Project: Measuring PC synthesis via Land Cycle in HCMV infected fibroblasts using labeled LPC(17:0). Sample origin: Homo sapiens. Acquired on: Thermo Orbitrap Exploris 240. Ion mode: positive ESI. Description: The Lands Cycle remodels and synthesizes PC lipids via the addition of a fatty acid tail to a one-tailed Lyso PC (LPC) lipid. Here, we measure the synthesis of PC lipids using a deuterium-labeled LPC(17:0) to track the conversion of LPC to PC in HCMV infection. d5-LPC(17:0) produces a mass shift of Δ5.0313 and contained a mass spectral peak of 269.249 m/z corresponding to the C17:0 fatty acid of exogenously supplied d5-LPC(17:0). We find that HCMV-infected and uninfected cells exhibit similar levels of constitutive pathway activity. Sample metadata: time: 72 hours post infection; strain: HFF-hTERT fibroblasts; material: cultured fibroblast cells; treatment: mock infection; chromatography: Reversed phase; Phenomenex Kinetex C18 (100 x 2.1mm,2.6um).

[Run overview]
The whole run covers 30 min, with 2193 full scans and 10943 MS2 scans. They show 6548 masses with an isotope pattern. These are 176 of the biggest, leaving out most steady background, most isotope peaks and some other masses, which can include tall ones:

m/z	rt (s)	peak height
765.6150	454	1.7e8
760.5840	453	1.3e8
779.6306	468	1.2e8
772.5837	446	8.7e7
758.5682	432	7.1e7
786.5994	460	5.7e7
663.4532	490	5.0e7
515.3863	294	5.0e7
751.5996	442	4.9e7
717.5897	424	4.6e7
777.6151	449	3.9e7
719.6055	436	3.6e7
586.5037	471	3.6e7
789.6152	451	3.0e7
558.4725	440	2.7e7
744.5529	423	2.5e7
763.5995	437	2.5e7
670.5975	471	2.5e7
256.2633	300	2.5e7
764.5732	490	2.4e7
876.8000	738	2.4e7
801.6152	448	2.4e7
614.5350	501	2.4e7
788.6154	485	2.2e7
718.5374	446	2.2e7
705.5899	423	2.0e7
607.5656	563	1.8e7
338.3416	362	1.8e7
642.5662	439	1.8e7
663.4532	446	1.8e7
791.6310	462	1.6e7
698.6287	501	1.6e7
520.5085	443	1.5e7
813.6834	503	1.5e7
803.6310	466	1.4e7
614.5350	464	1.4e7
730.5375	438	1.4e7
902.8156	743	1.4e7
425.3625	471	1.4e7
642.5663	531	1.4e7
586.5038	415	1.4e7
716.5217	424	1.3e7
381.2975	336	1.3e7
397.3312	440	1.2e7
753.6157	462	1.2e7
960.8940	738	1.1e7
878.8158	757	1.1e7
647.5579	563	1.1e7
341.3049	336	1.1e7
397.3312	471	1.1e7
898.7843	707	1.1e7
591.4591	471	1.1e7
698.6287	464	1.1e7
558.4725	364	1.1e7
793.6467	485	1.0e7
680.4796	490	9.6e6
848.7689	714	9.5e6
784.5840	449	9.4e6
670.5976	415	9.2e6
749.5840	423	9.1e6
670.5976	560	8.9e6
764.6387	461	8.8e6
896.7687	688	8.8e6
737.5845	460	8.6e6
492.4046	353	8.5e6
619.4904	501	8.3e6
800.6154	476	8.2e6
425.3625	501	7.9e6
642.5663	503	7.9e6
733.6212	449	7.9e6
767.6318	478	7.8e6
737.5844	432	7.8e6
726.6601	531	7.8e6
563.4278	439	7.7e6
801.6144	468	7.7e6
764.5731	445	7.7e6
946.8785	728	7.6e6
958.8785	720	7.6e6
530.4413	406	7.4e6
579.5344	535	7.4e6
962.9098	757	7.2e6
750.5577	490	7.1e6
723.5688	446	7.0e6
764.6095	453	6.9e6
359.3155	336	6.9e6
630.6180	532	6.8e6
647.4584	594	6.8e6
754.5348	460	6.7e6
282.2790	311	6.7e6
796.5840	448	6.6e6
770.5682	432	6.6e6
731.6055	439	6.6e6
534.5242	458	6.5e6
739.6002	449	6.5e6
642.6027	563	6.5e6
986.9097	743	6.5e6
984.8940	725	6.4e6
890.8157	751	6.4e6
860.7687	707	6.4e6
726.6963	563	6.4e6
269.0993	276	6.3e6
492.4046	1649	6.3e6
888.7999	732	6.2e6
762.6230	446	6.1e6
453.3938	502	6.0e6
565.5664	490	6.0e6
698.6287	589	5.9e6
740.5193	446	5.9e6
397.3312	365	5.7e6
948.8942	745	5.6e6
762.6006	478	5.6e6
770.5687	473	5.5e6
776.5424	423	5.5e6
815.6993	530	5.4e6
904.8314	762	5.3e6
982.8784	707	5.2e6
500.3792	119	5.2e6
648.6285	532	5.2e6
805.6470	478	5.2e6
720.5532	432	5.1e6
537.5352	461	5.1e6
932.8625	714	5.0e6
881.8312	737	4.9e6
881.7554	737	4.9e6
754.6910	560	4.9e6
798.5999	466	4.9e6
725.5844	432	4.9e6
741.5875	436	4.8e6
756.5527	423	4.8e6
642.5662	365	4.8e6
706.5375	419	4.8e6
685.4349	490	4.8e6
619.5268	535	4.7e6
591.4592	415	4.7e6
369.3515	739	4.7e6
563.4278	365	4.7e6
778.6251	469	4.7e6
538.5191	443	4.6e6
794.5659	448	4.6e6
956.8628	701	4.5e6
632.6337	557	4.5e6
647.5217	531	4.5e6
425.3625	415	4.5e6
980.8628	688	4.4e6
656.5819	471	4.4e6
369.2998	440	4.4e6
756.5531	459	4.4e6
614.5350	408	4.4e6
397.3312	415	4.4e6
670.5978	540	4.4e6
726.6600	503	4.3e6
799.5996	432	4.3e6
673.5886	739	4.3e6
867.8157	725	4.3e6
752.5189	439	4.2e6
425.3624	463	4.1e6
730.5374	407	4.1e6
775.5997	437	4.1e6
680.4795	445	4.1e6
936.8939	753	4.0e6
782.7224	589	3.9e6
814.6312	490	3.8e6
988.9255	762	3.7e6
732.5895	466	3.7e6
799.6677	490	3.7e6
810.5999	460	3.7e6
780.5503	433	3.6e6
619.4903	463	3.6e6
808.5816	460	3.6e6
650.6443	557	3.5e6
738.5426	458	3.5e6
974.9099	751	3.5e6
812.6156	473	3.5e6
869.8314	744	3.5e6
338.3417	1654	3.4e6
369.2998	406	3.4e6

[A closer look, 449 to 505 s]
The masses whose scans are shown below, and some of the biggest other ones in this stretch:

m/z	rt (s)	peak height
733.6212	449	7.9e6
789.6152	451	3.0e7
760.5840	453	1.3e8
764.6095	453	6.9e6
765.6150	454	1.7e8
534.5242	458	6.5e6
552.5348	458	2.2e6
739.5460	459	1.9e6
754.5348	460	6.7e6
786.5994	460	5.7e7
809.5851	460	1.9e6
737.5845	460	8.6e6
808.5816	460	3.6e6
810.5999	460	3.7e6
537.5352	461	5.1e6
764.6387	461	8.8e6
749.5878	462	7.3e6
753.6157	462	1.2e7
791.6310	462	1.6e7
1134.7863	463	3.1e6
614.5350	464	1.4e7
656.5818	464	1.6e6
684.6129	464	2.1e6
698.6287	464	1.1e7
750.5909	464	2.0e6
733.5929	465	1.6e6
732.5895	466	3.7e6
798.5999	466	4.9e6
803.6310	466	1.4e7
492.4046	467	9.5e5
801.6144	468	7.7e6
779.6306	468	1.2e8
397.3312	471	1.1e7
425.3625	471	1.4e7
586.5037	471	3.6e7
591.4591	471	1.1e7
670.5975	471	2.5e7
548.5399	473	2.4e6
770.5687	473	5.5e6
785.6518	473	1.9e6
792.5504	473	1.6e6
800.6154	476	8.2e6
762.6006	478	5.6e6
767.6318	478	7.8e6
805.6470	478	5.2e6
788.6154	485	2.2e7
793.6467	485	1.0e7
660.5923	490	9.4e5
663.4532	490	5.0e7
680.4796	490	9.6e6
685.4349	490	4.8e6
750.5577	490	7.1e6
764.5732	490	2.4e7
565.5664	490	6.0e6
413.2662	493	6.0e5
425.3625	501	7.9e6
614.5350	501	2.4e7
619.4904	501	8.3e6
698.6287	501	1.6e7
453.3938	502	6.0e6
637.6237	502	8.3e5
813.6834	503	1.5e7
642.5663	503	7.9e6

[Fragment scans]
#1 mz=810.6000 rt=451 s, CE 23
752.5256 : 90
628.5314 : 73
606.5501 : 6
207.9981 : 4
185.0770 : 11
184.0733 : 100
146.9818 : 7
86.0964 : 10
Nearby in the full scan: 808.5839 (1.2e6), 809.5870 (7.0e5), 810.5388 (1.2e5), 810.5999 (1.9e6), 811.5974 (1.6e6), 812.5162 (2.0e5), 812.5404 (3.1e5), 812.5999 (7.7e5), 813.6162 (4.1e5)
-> Likely formula C46H84NO8P ([M+H]+, ion C46H85NO8P+).
Annotated peaks:
  86.0964 C5H12N+
  184.0733 C5H15NO4P+
  628.5314 C40H70NO4+

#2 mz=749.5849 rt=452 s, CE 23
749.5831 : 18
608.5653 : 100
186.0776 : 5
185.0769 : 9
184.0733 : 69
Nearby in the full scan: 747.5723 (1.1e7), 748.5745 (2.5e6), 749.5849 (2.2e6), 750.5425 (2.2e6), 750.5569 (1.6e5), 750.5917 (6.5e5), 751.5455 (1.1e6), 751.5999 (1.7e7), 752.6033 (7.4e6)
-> Ion formula C41H83NO8P+; adduct and structure open. The selected precursor is its M+1 isotope peak.

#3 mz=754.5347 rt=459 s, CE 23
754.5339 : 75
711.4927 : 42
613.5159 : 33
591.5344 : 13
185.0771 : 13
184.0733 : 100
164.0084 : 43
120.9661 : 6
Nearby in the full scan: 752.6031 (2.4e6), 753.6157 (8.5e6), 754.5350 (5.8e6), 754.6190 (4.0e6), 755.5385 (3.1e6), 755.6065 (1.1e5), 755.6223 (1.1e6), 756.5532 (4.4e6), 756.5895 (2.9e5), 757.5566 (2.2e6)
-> Ion formula C40H78NNaO8P+; adduct and structure open.
Annotated peaks:
  164.0084 C2H8NNaO4P+
  591.5344 C38H71O4+
  613.5159 C38H70NaO4+
  711.4927 C38H73NaO8P+ (loss of C2H5N)
  754.5339 C40H78NNaO8P+ precursor

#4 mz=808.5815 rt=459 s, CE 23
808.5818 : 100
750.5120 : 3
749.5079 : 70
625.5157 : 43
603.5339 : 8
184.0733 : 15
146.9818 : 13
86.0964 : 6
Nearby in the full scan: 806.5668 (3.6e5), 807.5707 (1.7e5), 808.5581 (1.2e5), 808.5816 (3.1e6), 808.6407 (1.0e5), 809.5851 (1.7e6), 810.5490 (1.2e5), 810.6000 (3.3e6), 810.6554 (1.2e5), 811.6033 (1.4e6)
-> Best ion formula, uncertain: C44H84NNaO8P+.
Annotated peaks:
  86.0964 C5H12N+
  146.9818 C2H5NaO4P+
  749.5079 C41H75NaO8P+ (loss of C3H9N)
  808.5818 C44H84NNaO8P+ precursor

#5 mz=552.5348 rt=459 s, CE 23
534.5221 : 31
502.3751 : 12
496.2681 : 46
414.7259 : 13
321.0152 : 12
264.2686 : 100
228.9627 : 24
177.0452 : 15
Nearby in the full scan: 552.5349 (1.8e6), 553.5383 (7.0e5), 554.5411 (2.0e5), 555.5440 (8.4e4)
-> Ion formula C35H70NO3+; adduct and structure open. This scan alone may not settle the call.

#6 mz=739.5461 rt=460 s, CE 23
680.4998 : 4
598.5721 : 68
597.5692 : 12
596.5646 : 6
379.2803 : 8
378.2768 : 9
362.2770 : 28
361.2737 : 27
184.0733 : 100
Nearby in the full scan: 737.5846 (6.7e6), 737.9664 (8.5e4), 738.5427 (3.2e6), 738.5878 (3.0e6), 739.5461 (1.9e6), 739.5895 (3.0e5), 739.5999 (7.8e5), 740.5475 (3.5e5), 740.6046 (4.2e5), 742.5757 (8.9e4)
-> Best ion formula, uncertain: C42H77NO7P+.

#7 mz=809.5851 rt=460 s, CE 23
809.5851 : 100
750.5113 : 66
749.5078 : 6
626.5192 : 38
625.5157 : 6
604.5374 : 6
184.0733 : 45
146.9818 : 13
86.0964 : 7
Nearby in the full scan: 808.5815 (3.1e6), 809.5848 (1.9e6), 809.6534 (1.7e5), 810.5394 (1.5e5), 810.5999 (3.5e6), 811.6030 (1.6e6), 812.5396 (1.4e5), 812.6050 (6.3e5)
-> Best ion formula, uncertain: C44H84NNaO8P+. The selected precursor is its M+1 isotope peak.

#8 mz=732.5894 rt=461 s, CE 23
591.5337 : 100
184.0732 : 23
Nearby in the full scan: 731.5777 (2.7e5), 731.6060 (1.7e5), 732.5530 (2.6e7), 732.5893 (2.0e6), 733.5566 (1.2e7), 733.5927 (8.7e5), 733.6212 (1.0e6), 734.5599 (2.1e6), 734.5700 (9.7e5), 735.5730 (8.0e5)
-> Likely the lipid PC O-33:1 (C41H82NO7P, [M+H]+). The spectrum may be mixed.
Annotated peaks:
  184.0732 C5H15NO4P+
  591.5337 C38H71O4+

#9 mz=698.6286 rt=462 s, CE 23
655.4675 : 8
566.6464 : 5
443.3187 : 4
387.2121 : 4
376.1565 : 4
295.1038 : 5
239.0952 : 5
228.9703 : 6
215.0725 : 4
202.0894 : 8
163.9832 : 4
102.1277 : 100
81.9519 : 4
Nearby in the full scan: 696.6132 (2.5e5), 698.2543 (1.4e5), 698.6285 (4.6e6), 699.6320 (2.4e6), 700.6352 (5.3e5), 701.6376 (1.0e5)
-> Best ion formula, uncertain: C42H84NO6+. This scan alone may not settle the call.
Annotated peaks:
  102.1277 C6H16N+

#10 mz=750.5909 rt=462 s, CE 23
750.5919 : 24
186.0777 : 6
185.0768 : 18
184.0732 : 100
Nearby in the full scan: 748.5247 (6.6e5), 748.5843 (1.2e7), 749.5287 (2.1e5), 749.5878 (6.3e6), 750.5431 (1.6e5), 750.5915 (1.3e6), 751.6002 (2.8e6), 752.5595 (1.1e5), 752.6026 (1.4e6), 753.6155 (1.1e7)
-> Likely the lipid PC 33:0 (C41H82NO8P, [M+H]+). The selected precursor is its M+2 isotope peak.

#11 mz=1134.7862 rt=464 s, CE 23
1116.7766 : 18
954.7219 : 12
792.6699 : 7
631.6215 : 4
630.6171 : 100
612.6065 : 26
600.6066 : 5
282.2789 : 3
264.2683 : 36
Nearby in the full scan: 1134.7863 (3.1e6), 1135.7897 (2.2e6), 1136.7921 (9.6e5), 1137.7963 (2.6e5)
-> Likely formula C60H111NO18 ([M+H]+, ion C60H112NO18+).
Annotated peaks:
  264.2683 C18H34N+
  630.6171 C42H80NO2+
  792.6699 C48H90NO7+
  954.7219 C54H100NO12+
  1116.7766 C60H110NO17+ (loss of H2O)

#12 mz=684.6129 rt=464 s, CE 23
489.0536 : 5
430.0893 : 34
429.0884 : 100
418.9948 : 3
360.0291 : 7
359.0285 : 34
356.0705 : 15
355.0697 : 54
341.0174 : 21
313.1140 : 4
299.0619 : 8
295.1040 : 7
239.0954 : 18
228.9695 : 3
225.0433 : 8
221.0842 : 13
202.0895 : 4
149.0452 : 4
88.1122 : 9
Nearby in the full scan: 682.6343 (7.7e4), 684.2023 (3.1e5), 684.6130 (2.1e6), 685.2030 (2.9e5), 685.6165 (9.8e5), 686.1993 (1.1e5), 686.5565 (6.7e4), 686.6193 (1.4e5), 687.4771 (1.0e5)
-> Likely siloxane background ion.

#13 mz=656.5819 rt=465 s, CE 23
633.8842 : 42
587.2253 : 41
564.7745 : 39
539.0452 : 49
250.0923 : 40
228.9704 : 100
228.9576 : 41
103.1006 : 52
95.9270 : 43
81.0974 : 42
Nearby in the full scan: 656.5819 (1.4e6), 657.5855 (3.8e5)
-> Best ion formula, uncertain: C39H78NO6+. This scan alone may not settle the call. Much of the strong signal is not assigned to this ion.

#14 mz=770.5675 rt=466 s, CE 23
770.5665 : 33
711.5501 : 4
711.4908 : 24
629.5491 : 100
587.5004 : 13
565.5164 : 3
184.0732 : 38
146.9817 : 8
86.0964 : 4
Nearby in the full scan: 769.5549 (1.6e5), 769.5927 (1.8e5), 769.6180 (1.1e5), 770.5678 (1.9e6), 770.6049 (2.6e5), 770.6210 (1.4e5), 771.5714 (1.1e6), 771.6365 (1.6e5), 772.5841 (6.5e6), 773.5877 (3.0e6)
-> Best ion formula, uncertain: C43H81NO8P+.
Annotated peaks:
  184.0732 C5H15NO4P+
  629.5491 C41H73O4+
  770.5665 C43H81NO8P+ precursor

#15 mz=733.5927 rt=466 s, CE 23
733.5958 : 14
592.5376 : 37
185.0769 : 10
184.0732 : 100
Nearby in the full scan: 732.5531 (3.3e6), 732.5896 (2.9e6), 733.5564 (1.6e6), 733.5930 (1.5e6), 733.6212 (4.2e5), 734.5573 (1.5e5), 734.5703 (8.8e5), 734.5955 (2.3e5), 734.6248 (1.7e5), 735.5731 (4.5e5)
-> Lipid PC O-33:1 (C41H82NO7P, [M+H]+); chains and positions are not fixed. The selected precursor is its M+1 isotope peak. The spectrum may be mixed.

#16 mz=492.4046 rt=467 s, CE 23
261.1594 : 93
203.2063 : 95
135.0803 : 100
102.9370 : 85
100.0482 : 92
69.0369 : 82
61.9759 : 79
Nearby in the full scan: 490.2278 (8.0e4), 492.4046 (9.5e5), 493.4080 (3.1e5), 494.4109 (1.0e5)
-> Best ion formula, uncertain: C30H54NO4+. This scan alone may not settle the call.

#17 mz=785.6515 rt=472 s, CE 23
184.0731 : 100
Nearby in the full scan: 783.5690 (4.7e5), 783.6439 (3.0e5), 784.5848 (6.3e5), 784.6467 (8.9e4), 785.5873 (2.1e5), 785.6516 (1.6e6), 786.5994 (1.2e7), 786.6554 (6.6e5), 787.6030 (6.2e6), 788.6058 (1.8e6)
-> Lipid SM 40:2;O2 (C45H89N2O6P, [M+H]+); chains and positions are not fixed.
Annotated peaks:
  184.0731 C5H15NO4P+

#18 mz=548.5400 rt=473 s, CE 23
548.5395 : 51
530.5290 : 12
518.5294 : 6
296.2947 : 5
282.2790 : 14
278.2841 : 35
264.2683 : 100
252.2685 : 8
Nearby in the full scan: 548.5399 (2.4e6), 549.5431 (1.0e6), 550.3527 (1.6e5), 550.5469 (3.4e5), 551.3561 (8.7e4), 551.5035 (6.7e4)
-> Cer 36:1;O2, C36H71NO3, [M+H-H2O]+; ceramide by its class-specific fragments.
Annotated peaks:
  252.2685 C17H34N+
  264.2683 C18H34N+
  278.2841 C19H36N+
  282.2790 C18H36NO+
  296.2947 C19H38NO+
  518.5294 C35H68NO+ (loss of CH2O)
  530.5290 C36H68NO+ (loss of H2O)
  548.5395 C36H70NO2+ precursor

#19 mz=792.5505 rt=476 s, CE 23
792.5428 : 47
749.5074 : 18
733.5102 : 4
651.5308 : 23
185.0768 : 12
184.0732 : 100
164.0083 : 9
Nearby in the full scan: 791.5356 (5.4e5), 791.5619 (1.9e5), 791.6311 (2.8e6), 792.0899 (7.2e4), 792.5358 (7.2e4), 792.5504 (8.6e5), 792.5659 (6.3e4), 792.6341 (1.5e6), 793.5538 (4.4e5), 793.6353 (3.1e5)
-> Ion formula C43H80NNaO8P+; adduct and structure open. This ion alone may not settle the call.
Annotated peaks:
  164.0083 C2H8NNaO4P+
  651.5308 C41H72NaO4+
  749.5074 C41H75NaO8P+ (loss of C2H5N)
  792.5428 C43H80NNaO8P+ precursor

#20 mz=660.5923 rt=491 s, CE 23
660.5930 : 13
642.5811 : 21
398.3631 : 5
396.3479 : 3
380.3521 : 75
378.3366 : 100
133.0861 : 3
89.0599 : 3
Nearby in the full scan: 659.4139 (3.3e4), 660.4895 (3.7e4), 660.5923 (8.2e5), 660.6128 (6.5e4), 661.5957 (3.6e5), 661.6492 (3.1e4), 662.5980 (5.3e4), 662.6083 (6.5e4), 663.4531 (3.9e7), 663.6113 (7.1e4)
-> Likely formula C42H77NO4 ([M+H]+, ion C42H78NO4+).
Ranked candidates for C42H77NO4 [M+H]+:
  CCCCCC=CCC=CCCCCCCCC(=O)OCC(CCN(C)C)OC(=O)CCCCCCCC=CCCCCCCCC (in silico): 17%
  not listed: 83%
Annotated peaks:
  378.3366 C24H44NO2+
  380.3521 C24H46NO2+
  398.3631 C24H48NO3+
  642.5811 C42H76NO3+ (loss of H2O)
  660.5930 C42H78NO4+ precursor

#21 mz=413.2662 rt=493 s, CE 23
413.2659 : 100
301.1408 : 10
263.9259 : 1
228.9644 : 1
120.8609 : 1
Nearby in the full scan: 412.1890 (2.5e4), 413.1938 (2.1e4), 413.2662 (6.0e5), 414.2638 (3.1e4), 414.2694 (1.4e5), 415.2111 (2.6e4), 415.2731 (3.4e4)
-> Ion formula C24H38NaO4+; adduct and structure open.
Ranked candidates for C24H38O4 [M+Na]+:
  Dioctyl Phthalate, CCCCCCCCOC(=O)c1ccccc1C(=O)OCCCCCCCC: 37%
  Diisooctyl phthalate, CC(C)CCCCCOC(=O)c1ccccc1C(=O)OCCCCCC(C)C: 12%
  not listed: 51%
Annotated peaks:
  301.1408 C16H22NaO4+
  413.2659 C24H38NaO4+ precursor

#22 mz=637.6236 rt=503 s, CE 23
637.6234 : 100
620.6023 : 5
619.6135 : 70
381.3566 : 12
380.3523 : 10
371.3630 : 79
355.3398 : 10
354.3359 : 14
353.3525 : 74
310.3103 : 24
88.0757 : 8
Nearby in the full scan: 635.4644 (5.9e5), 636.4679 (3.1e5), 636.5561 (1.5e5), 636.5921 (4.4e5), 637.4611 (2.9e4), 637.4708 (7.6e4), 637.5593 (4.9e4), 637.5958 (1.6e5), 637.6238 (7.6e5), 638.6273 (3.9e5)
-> Likely formula C40H80N2O3 ([M+H]+, ion C40H81N2O3+).
Ranked candidates for C40H80N2O3 [M+H]+:
  CCCCCCCCCCCCCCCCCC(=O)NCCN(CCO)C(=O)CCCCCCCCCCCCCCCCC: 45%
  CCCCCCCCCCCCCCCCCC(=O)OCCN(CCN)C(=O)CCCCCCCCCCCCCCCCC (in silico): 8%
  not listed: 47%
Annotated peaks:
  88.0757 C4H10NO+
  310.3103 C20H40NO+
  353.3525 C22H45N2O+
  354.3359 C22H44NO2+
  371.3630 C22H47N2O2+
  380.3523 C24H46NO2+
  619.6135 C40H79N2O2+ (loss of H2O)
  637.6234 C40H81N2O3+ precursor

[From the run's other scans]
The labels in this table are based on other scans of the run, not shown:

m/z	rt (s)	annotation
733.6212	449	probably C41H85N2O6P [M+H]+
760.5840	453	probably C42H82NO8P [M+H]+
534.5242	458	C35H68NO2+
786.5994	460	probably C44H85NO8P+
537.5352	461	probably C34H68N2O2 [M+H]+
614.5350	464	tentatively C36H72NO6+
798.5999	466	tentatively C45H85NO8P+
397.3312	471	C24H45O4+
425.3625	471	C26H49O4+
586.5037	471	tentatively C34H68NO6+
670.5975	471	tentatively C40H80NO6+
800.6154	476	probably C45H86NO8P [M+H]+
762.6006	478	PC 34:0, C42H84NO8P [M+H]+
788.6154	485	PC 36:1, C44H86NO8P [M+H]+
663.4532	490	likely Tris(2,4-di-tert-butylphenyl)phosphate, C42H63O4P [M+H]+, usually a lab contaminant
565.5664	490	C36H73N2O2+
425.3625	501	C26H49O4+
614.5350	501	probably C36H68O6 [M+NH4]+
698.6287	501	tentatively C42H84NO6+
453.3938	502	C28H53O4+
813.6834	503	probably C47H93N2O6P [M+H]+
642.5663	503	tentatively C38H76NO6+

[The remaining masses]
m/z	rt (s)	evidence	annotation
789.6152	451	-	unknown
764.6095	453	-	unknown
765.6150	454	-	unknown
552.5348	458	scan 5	probably C35H70NO3+
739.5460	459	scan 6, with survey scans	probably an isotope peak of 738.5426
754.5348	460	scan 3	C40H78NNaO8P+
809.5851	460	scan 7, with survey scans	probably an isotope peak of 808.5816
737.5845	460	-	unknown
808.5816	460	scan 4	tentatively C44H84NNaO8P+
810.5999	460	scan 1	probably C46H84NO8P [M+H]+
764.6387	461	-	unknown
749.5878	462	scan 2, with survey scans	probably an isotope peak of 748.5844
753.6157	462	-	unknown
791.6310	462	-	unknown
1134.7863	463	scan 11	probably C60H111NO18 [M+H]+
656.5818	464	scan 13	tentatively C39H78NO6+ (the spectrum may be mixed)
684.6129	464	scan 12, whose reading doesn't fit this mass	unknown
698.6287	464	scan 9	tentatively C42H84NO6+
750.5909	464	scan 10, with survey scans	probably an isotope peak of 748.5844
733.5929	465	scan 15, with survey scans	probably an isotope peak of 732.5895
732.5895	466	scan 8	likely PC O-33:1, C41H82NO7P [M+H]+ (the spectrum may be mixed)
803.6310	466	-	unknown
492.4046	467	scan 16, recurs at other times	tentatively C30H54NO4+ (perhaps background, or a peak's tail)
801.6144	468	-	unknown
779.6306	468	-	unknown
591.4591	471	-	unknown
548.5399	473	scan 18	Cer 36:1;O2, C36H71NO3 [M+H-H2O]+
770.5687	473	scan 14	tentatively C43H81NO8P+
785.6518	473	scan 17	SM 40:2;O2, C45H89N2O6P [M+H]+
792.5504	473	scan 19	probably C43H80NNaO8P+
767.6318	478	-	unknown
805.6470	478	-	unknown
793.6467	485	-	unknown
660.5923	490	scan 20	probably C42H77NO4 [M+H]+
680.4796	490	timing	probably [M+NH4]+ of the molecule that gives 663.4532 (likely Tris(2,4-di-tert-butylphenyl)phosphate), usually a lab contaminant
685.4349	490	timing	probably [M+Na]+ of the molecule that gives 663.4532 (likely Tris(2,4-di-tert-butylphenyl)phosphate), usually a lab contaminant
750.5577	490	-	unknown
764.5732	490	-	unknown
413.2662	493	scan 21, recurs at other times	C24H38NaO4+ (perhaps background, or a peak's tail)
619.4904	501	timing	probably [M+Na]+ of the molecule that gives 614.5350 (C36H68O6)
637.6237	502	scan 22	probably C40H80N2O3 [M+H]+

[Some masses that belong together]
- At 490 s, 3 masses probably come from one molecule, likely Tris(2,4-di-tert-butylphenyl)phosphate (C42H63O4P), usually a lab contaminant: 663.4532 [M+H]+, 685.4349 [M+Na]+ and 680.4796 [M+NH4]+.
- At 501 s, 2 masses probably come from one molecule, C36H68O6: 614.5350 [M+NH4]+ and 619.4904 [M+Na]+.